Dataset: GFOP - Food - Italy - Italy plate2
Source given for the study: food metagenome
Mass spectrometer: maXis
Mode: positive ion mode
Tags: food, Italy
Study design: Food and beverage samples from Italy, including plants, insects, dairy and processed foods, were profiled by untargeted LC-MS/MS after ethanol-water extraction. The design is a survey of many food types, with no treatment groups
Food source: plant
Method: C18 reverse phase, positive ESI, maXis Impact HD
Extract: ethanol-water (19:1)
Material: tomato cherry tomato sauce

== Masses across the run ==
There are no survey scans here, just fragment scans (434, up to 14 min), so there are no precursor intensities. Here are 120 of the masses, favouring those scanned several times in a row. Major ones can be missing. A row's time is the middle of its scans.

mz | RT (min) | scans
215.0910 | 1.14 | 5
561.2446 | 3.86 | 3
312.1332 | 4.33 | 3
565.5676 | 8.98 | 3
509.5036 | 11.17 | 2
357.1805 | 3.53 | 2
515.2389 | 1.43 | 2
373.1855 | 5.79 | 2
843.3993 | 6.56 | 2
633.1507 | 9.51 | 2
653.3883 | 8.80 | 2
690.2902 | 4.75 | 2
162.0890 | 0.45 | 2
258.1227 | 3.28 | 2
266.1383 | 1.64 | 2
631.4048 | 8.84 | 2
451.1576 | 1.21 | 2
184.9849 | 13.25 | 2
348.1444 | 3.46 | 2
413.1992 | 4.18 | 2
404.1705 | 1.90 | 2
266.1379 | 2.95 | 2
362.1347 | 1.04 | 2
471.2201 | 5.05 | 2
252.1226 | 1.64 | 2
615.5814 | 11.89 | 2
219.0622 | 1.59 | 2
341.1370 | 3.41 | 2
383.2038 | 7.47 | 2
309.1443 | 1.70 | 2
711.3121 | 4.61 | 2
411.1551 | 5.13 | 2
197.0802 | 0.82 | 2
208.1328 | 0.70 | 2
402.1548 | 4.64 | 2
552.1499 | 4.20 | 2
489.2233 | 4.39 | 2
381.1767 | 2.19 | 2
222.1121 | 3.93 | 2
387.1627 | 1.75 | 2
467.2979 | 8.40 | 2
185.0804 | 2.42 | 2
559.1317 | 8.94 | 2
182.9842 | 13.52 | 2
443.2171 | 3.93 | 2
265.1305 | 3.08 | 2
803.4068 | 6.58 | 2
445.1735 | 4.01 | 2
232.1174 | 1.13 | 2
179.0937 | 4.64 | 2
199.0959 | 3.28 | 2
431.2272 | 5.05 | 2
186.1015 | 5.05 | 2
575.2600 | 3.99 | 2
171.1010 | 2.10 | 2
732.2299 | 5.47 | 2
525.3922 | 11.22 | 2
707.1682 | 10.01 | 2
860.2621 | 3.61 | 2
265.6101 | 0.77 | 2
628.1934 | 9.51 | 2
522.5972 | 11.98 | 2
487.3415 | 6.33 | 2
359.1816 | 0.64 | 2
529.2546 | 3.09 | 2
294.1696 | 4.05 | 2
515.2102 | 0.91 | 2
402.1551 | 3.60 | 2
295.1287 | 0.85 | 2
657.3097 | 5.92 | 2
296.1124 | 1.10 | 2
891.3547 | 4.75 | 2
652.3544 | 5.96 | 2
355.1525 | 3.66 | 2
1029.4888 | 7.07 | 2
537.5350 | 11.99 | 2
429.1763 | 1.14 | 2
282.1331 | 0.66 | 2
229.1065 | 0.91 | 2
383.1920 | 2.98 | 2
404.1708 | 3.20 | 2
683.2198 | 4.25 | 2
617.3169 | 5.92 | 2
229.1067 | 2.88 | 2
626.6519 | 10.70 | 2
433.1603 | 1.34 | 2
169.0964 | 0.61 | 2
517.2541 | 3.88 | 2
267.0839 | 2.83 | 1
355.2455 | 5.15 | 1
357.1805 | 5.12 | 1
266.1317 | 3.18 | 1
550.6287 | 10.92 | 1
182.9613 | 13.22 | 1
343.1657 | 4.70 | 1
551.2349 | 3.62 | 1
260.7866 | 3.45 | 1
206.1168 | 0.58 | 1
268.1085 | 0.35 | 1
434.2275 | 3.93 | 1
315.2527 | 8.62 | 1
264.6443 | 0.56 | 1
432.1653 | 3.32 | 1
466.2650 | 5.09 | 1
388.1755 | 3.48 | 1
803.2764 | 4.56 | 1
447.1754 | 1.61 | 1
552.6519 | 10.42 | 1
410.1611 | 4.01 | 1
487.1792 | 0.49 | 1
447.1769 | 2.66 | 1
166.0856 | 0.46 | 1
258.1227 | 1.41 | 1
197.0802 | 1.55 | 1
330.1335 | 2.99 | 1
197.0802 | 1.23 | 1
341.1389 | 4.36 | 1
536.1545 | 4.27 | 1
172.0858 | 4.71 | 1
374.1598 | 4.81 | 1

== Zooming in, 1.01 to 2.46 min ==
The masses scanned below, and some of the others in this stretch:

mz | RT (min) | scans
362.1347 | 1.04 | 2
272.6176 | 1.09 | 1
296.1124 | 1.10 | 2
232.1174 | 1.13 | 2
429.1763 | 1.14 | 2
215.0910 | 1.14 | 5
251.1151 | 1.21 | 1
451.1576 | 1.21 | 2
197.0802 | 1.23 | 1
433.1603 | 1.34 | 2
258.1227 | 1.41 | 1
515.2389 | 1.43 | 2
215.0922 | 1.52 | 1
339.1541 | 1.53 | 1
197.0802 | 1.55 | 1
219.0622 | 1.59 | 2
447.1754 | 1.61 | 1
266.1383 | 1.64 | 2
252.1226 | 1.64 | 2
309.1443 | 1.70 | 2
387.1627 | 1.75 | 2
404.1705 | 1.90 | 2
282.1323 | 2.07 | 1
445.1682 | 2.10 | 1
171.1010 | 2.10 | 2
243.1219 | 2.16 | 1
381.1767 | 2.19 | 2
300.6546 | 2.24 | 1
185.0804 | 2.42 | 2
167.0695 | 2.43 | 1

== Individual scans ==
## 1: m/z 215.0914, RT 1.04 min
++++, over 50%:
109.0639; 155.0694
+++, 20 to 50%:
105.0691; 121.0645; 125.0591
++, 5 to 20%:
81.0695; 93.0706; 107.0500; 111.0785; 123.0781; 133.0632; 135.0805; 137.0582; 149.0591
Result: Ion formula C10H15O5+; adduct and structure open. Estimated probability 1.00.
Fragment ions:
81.0695: C6H9+
105.0691: C8H9+
109.0639: C7H9O+
121.0645: C8H9O+ (loss of C2H6O4)
125.0591: C7H9O2+ (loss of C3H6O3)
133.0632: C9H9O+
135.0805: C9H11O+ (loss of CH4O4)
149.0591: C9H9O2+
155.0694: C8H11O3+ (loss of C2H4O2)

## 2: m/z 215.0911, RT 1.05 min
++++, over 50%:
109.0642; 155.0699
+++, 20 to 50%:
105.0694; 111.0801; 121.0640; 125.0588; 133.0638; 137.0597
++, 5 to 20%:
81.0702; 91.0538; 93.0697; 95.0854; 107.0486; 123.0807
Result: Ion formula C10H15O5+; adduct and structure open. Estimated probability 1.00.
Fragment ions:
81.0702: C6H9+
91.0538: C7H7+
93.0697: C7H9+
95.0854: C7H11+
105.0694: C8H9+
107.0486: C7H7O+
109.0642: C7H9O+
111.0801: C7H11O+
121.0640: C8H9O+ (loss of C2H6O4)
123.0807: C8H11O+ (loss of C2H4O4)
125.0588: C7H9O2+ (loss of C3H6O3)
133.0638: C9H9O+
155.0699: C8H11O3+ (loss of C2H4O2)

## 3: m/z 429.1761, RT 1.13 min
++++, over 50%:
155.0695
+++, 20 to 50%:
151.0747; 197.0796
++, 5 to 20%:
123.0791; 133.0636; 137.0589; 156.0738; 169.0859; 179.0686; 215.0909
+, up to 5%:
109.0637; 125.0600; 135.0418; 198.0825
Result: Best ion formula, uncertain: C20H29O10+. Estimated probability 0.51.
Fragment ions:
109.0637: C7H9O+
123.0791: C8H11O+
133.0636: C9H9O+
151.0747: C9H11O2+
155.0695: C8H11O3+
169.0859: C9H13O3+
179.0686: C10H11O3+
197.0796: C10H13O4+
215.0909: C10H15O5+

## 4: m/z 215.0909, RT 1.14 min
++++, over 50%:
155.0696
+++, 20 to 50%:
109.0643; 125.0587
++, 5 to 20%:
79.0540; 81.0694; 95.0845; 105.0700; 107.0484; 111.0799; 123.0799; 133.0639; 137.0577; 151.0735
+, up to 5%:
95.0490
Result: Level 3: related to the [M+H]+ ion of 4-(2-methyl-6-oxopyran-3-yl)butanoic acid, Cc1oc(=O)ccc1CCCC(=O)O, with +H2O (+18.0106 Da). (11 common, 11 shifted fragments) That gives C10H15O5+. Treat the relationship as a lead only.
Fragment ions:
79.0540: C6H7+
81.0694: C6H9+
95.0490: C6H7O+
95.0845: C7H11+
105.0700: C8H9+
107.0484: C7H7O+
109.0643: C7H9O+
123.0799: C8H11O+ (loss of C2H4O4)
125.0587: C7H9O2+ (loss of C3H6O3)
133.0639: C9H9O+
155.0696: C8H11O3+ (loss of C2H4O2)

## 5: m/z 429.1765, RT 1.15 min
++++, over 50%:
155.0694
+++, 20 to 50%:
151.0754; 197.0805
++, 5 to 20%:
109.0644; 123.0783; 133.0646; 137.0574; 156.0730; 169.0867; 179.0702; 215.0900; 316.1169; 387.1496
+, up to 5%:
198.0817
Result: Best ion formula, uncertain: C20H29O10+. Estimated probability 0.51.
Fragment ions:
109.0644: C7H9O+
133.0646: C9H9O+
151.0754: C9H11O2+
155.0694: C8H11O3+
179.0702: C10H11O3+
197.0805: C10H13O4+
215.0900: C10H15O5+

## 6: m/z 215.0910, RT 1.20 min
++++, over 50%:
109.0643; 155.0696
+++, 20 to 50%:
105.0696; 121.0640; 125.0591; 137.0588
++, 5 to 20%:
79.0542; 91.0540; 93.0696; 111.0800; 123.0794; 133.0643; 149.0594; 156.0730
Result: Ion formula C10H15O5+; adduct and structure open. Estimated probability 1.00.
Fragment ions:
79.0542: C6H7+
91.0540: C7H7+
93.0696: C7H9+
105.0696: C8H9+
109.0643: C7H9O+
111.0800: C7H11O+
121.0640: C8H9O+ (loss of C2H6O4)
123.0794: C8H11O+ (loss of C2H4O4)
125.0591: C7H9O2+ (loss of C3H6O3)
133.0643: C9H9O+
149.0594: C9H9O2+
155.0696: C8H11O3+ (loss of C2H4O2)

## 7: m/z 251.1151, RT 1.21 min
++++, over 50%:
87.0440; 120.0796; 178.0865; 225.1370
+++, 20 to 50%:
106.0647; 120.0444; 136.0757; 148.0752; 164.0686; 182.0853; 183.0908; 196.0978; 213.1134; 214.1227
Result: By mass alone: 136.0757 C8H10NO+, 120.0796 C8H10N+, 106.0647 C7H8N+, 87.0440 C4H7O2+. Possible markers: 136.0757 (tyrosine immonium), 120.0796 (phenylalanine immonium). Formula candidates: C11H15N4O3+ 0.13. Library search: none.

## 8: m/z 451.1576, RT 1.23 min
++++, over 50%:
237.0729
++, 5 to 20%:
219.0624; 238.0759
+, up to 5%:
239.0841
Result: Ion formula C20H28NaO10+; adduct and structure open. Estimated probability 0.95.
Fragment ions:
219.0624: C10H12NaO4+
237.0729: C10H14NaO5+

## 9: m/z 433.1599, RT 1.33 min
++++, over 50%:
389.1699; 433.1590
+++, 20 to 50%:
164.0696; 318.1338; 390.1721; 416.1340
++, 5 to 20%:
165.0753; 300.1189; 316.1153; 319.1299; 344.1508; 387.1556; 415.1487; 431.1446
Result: Losses from the precursor: H2O to 415.1487, CO2 to 389.1699. No confident formula. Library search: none.

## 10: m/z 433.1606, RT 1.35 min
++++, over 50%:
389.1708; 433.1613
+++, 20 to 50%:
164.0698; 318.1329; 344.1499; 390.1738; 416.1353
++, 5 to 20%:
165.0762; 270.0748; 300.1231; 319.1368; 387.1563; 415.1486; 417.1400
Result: Losses from the precursor: H2O to 415.1486. No confident formula. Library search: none.

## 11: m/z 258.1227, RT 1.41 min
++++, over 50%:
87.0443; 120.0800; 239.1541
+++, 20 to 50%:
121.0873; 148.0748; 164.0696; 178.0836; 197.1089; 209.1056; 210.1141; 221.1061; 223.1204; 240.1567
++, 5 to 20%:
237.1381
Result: By mass alone: 120.0800 C8H10N+, 87.0443 C4H7O2+. Possible markers: 120.0800 (phenylalanine immonium). No confident formula. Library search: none.

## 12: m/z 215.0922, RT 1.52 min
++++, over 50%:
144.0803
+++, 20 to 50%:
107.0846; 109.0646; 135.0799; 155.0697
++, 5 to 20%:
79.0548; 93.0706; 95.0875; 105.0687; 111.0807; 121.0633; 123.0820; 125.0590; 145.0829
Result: Best ion formula, uncertain: C10H15O5+. Estimated probability 0.54.
Fragment ions:
79.0548: C6H7+
105.0687: C8H9+
107.0846: C8H11+
109.0646: C7H9O+
111.0807: C7H11O+
121.0633: C8H9O+ (loss of C2H6O4)
125.0590: C7H9O2+ (loss of C3H6O3)
135.0799: C9H11O+ (loss of CH4O4)
155.0697: C8H11O3+ (loss of C2H4O2)

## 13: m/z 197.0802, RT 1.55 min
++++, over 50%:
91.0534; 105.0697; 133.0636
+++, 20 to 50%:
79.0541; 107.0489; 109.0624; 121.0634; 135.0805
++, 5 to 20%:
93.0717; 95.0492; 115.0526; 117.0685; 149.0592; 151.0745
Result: Ion formula C10H13O4+; adduct and structure open. Estimated probability 1.00.
Fragment ions:
79.0541: C6H7+
91.0534: C7H7+
95.0492: C6H7O+
105.0697: C8H9+ (loss of C2H4O4)
107.0489: C7H7O+ (loss of C3H6O3)
115.0526: C9H7+
117.0685: C9H9+ (loss of CH4O4)
121.0634: C8H9O+ (loss of C2H4O3)
133.0636: C9H9O+ (loss of CH2O2 + H2O)
135.0805: C9H11O+ (loss of CH2O3)
149.0592: C9H9O2+ (loss of CH4O2)
151.0745: C9H11O2+ (loss of CH2O2)

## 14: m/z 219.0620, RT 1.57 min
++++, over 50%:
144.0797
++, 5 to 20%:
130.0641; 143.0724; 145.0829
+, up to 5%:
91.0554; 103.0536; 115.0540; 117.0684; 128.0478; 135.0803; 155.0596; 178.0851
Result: Ion formula C10H12NaO4+; adduct and structure open. Another ion of the same compound would help confirm this. Some main peaks are unassigned, so the spectrum may be mixed.

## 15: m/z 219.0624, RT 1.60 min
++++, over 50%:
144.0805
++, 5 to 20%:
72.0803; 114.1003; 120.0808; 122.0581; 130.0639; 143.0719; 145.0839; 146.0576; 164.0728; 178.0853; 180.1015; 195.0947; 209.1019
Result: By mass alone: 72.0803 C4H10N+. No confident formula. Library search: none.

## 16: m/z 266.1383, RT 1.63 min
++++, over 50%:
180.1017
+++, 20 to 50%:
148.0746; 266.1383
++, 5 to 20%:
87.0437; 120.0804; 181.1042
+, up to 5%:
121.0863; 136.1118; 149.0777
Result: Ion formula C14H20NO4+; adduct and structure open. Estimated probability 0.99.
Fragment ions:
87.0437: C4H7O2+
120.0804: C8H10N+
148.0746: C9H10NO+
180.1017: C10H14NO2+ (loss of C4H6O2)
266.1383: C14H20NO4+ (precursor)

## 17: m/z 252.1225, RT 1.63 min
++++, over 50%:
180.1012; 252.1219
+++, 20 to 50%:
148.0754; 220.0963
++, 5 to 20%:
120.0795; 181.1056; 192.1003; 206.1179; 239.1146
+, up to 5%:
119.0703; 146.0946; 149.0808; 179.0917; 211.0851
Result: Ion formula C13H18NO4+; adduct and structure open. Estimated probability 0.99.
Fragment ions:
119.0703: C5H11O3+
120.0795: C8H10N+
148.0754: C9H10NO+
180.1012: C10H14NO2+ (loss of C3H4O2)
192.1003: C11H14NO2+ (loss of C2H4O2)
206.1179: C12H16NO2+ (loss of CH2O2)
220.0963: C12H14NO3+ (loss of CH4O)
252.1219: C13H18NO4+ (precursor)

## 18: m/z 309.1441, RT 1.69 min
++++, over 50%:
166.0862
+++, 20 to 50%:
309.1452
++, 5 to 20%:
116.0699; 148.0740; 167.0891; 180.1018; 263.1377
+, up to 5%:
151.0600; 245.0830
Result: C15H21N2O5+; most likely C15H20N2O5 as [M+H]+. No structure assigned. Estimated probability 0.77.
Fragment ions:
116.0699: C5H10NO2+
148.0740: C9H10NO+
166.0862: C9H12NO2+
180.1018: C10H14NO2+
263.1377: C14H19N2O3+ (loss of CH2O2)
309.1452: C15H21N2O5+ (precursor)

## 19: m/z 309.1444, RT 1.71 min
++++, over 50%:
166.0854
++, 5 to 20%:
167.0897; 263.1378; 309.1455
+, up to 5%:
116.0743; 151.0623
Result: C15H21N2O5+; most likely C15H20N2O5 as [M+H]+. No structure assigned. Estimated probability 0.78.
Fragment ions:
166.0854: C9H12NO2+
263.1378: C14H19N2O3+ (loss of CH2O2)
309.1455: C15H21N2O5+ (precursor)

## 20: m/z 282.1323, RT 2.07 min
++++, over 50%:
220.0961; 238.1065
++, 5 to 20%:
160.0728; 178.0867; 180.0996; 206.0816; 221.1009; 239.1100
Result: Best ion formula, uncertain: C14H20NO5+. Estimated probability 0.51.
Fragment ions:
206.0816: C11H12NO3+ (loss of C3H8O2)
220.0961: C12H14NO3+ (loss of C2H6O2)
238.1065: C12H16NO4+ (loss of C2H4O)

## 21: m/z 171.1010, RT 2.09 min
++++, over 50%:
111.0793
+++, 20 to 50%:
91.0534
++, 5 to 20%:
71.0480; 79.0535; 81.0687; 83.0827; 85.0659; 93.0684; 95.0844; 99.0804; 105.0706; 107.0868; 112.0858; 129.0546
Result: Best ion formula, uncertain: C9H15O3+. Estimated probability 0.81.
Fragment ions:
71.0480: C4H7O+
79.0535: C6H7+ (loss of C3H8O3)
81.0687: C6H9+ (loss of C3H6O3)
91.0534: C7H7+
93.0684: C7H9+ (loss of C2H6O3)
95.0844: C7H11+ (loss of C2H4O3)
99.0804: C6H11O+ (loss of C3H4O2)
111.0793: C7H11O+ (loss of C2H4O2)
129.0546: C6H9O3+ (loss of C3H6)

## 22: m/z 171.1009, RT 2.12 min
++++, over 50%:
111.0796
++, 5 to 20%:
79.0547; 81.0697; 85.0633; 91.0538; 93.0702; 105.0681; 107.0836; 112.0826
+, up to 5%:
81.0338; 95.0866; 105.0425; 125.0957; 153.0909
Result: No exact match. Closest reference: Godecke, O=C1CC2(CCCCC2)CO1 ([M+H]+ 155.1067), shifted by +15.9949 (+O). (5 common, 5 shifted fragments) That gives C9H14O3 ([M+H]+). Treat the relationship as a lead only.
Fragment ions:
79.0547: C6H7+ (loss of C3H8O3)
81.0338: C5H5O+ (loss of C4H10O2)
81.0697: C6H9+ (loss of C3H6O3)
91.0538: C7H7+
93.0702: C7H9+ (loss of C2H6O3)
111.0796: C7H11O+ (loss of C2H4O2)
125.0957: C8H13O+ (loss of CH2O2)

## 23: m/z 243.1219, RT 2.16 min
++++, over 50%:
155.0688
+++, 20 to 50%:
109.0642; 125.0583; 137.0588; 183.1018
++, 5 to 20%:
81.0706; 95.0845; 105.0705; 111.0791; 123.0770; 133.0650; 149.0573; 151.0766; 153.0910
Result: C12H19O5+; most likely C12H18O5 as [M+H]+. No structure assigned. Estimated probability 0.74.
Fragment ions:
95.0845: C7H11+
109.0642: C7H9O+
111.0791: C7H11O+
125.0583: C7H9O2+
133.0650: C9H9O+
153.0910: C9H13O2+ (loss of C3H6O3)
155.0688: C8H11O3+ (loss of C4H8O2)
183.1018: C10H15O3+ (loss of C2H4O2)

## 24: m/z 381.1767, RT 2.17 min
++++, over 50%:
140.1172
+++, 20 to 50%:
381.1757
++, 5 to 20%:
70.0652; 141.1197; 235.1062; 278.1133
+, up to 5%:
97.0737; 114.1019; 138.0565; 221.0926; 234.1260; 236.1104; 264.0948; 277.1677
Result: By mass alone: 140.1172 C7H14N3+, 70.0652 C4H8N+. No confident formula. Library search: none.

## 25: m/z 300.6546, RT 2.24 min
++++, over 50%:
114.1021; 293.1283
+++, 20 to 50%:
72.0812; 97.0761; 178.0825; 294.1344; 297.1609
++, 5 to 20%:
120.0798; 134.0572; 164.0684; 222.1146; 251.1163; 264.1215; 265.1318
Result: By mass alone: 97.0761 C5H9N2+, 72.0812 C4H10N+. No confident formula. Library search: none.

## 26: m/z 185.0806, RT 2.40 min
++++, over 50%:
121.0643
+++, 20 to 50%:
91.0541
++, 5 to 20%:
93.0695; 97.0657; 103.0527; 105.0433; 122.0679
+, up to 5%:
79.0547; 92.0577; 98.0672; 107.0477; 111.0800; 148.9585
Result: C9H13O4+; most likely C9H12O4 as [M+H]+. No structure assigned. Estimated probability 0.85.
Fragment ions:
91.0541: C7H7+ (loss of C2H6O4)
93.0695: C7H9+ (loss of C2H4O4)
103.0527: C8H7+
107.0477: C7H7O+ (loss of C2H6O3)
121.0643: C8H9O+ (loss of CH2O2 + H2O)

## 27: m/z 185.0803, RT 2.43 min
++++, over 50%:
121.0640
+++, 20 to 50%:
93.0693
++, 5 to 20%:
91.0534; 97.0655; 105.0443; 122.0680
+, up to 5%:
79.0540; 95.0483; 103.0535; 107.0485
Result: C9H13O4+; most likely C9H12O4 as [M+H]+. No structure assigned. Estimated probability 0.86.
Fragment ions:
91.0534: C7H7+ (loss of C2H6O4)
93.0693: C7H9+ (loss of C2H4O4)
103.0535: C8H7+
121.0640: C8H9O+ (loss of CH2O2 + H2O)

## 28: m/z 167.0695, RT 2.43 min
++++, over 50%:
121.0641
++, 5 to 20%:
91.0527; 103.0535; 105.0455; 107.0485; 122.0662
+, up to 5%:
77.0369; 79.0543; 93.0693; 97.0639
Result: C9H11O3+; most likely C9H10O3 as [M+H]+. No structure assigned. Estimated probability 0.95.
Ranked candidates for C9H10O3 [M+H]+:
3-Methoxyphenylacetic acid, COc1cccc(CC(=O)O)c1: 6%
2-(4-hydroxyphenyl)propionic acid, CC(C(=O)O)c1ccc(O)cc1: 6%
other: 88%
Fragment ions:
79.0543: C6H7+ (loss of C3H4O3)
103.0535: C8H7+ (loss of CH2O2 + H2O)
107.0485: C7H7O+ (loss of C2H4O2)
121.0641: C8H9O+ (loss of CH2O2)

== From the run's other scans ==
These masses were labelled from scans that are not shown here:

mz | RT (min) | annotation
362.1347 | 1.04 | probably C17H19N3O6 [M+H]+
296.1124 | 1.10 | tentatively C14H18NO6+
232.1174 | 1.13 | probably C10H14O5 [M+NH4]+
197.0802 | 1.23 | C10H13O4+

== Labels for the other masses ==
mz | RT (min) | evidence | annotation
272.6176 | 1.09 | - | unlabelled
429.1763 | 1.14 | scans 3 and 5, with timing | probably [2M+H]+ of the molecule that gives 232.1174 (C10H14O5)
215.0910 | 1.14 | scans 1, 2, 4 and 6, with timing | probably [M+H]+ of the molecule that gives 232.1174 (C10H14O5)
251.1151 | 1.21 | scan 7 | unlabelled
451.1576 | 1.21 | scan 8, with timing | probably [2M+Na]+ of the molecule that gives 232.1174 (C10H14O5)
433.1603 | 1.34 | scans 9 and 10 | unlabelled
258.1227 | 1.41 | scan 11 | unlabelled
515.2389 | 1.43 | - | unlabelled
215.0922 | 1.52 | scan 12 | tentatively C10H15O5+
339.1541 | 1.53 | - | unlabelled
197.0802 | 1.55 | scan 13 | C10H13O4+
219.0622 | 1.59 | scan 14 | probably C10H12NaO4+ (the spectrum may be mixed)
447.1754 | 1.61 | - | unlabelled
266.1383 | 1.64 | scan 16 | C14H20NO4+
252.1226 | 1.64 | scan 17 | C13H18NO4+
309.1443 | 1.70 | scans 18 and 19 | probably C15H20N2O5 [M+H]+
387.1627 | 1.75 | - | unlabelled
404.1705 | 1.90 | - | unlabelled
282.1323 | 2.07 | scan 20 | tentatively C14H20NO5+
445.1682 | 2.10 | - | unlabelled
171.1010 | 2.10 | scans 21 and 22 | probably C9H14O3 [M+H]+
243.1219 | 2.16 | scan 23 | probably C12H18O5 [M+H]+
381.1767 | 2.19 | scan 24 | unlabelled
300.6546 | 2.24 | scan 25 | unlabelled
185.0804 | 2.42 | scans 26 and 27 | probably C9H12O4 [M+H]+
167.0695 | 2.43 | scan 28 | probably C9H10O3 [M+H]+

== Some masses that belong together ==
- At 1.13 min, 4 masses probably come from one molecule, C10H14O5: 232.1174 [M+NH4]+, 215.0910 [M+H]+, 429.1763 [2M+H]+ and 451.1576 [2M+Na]+.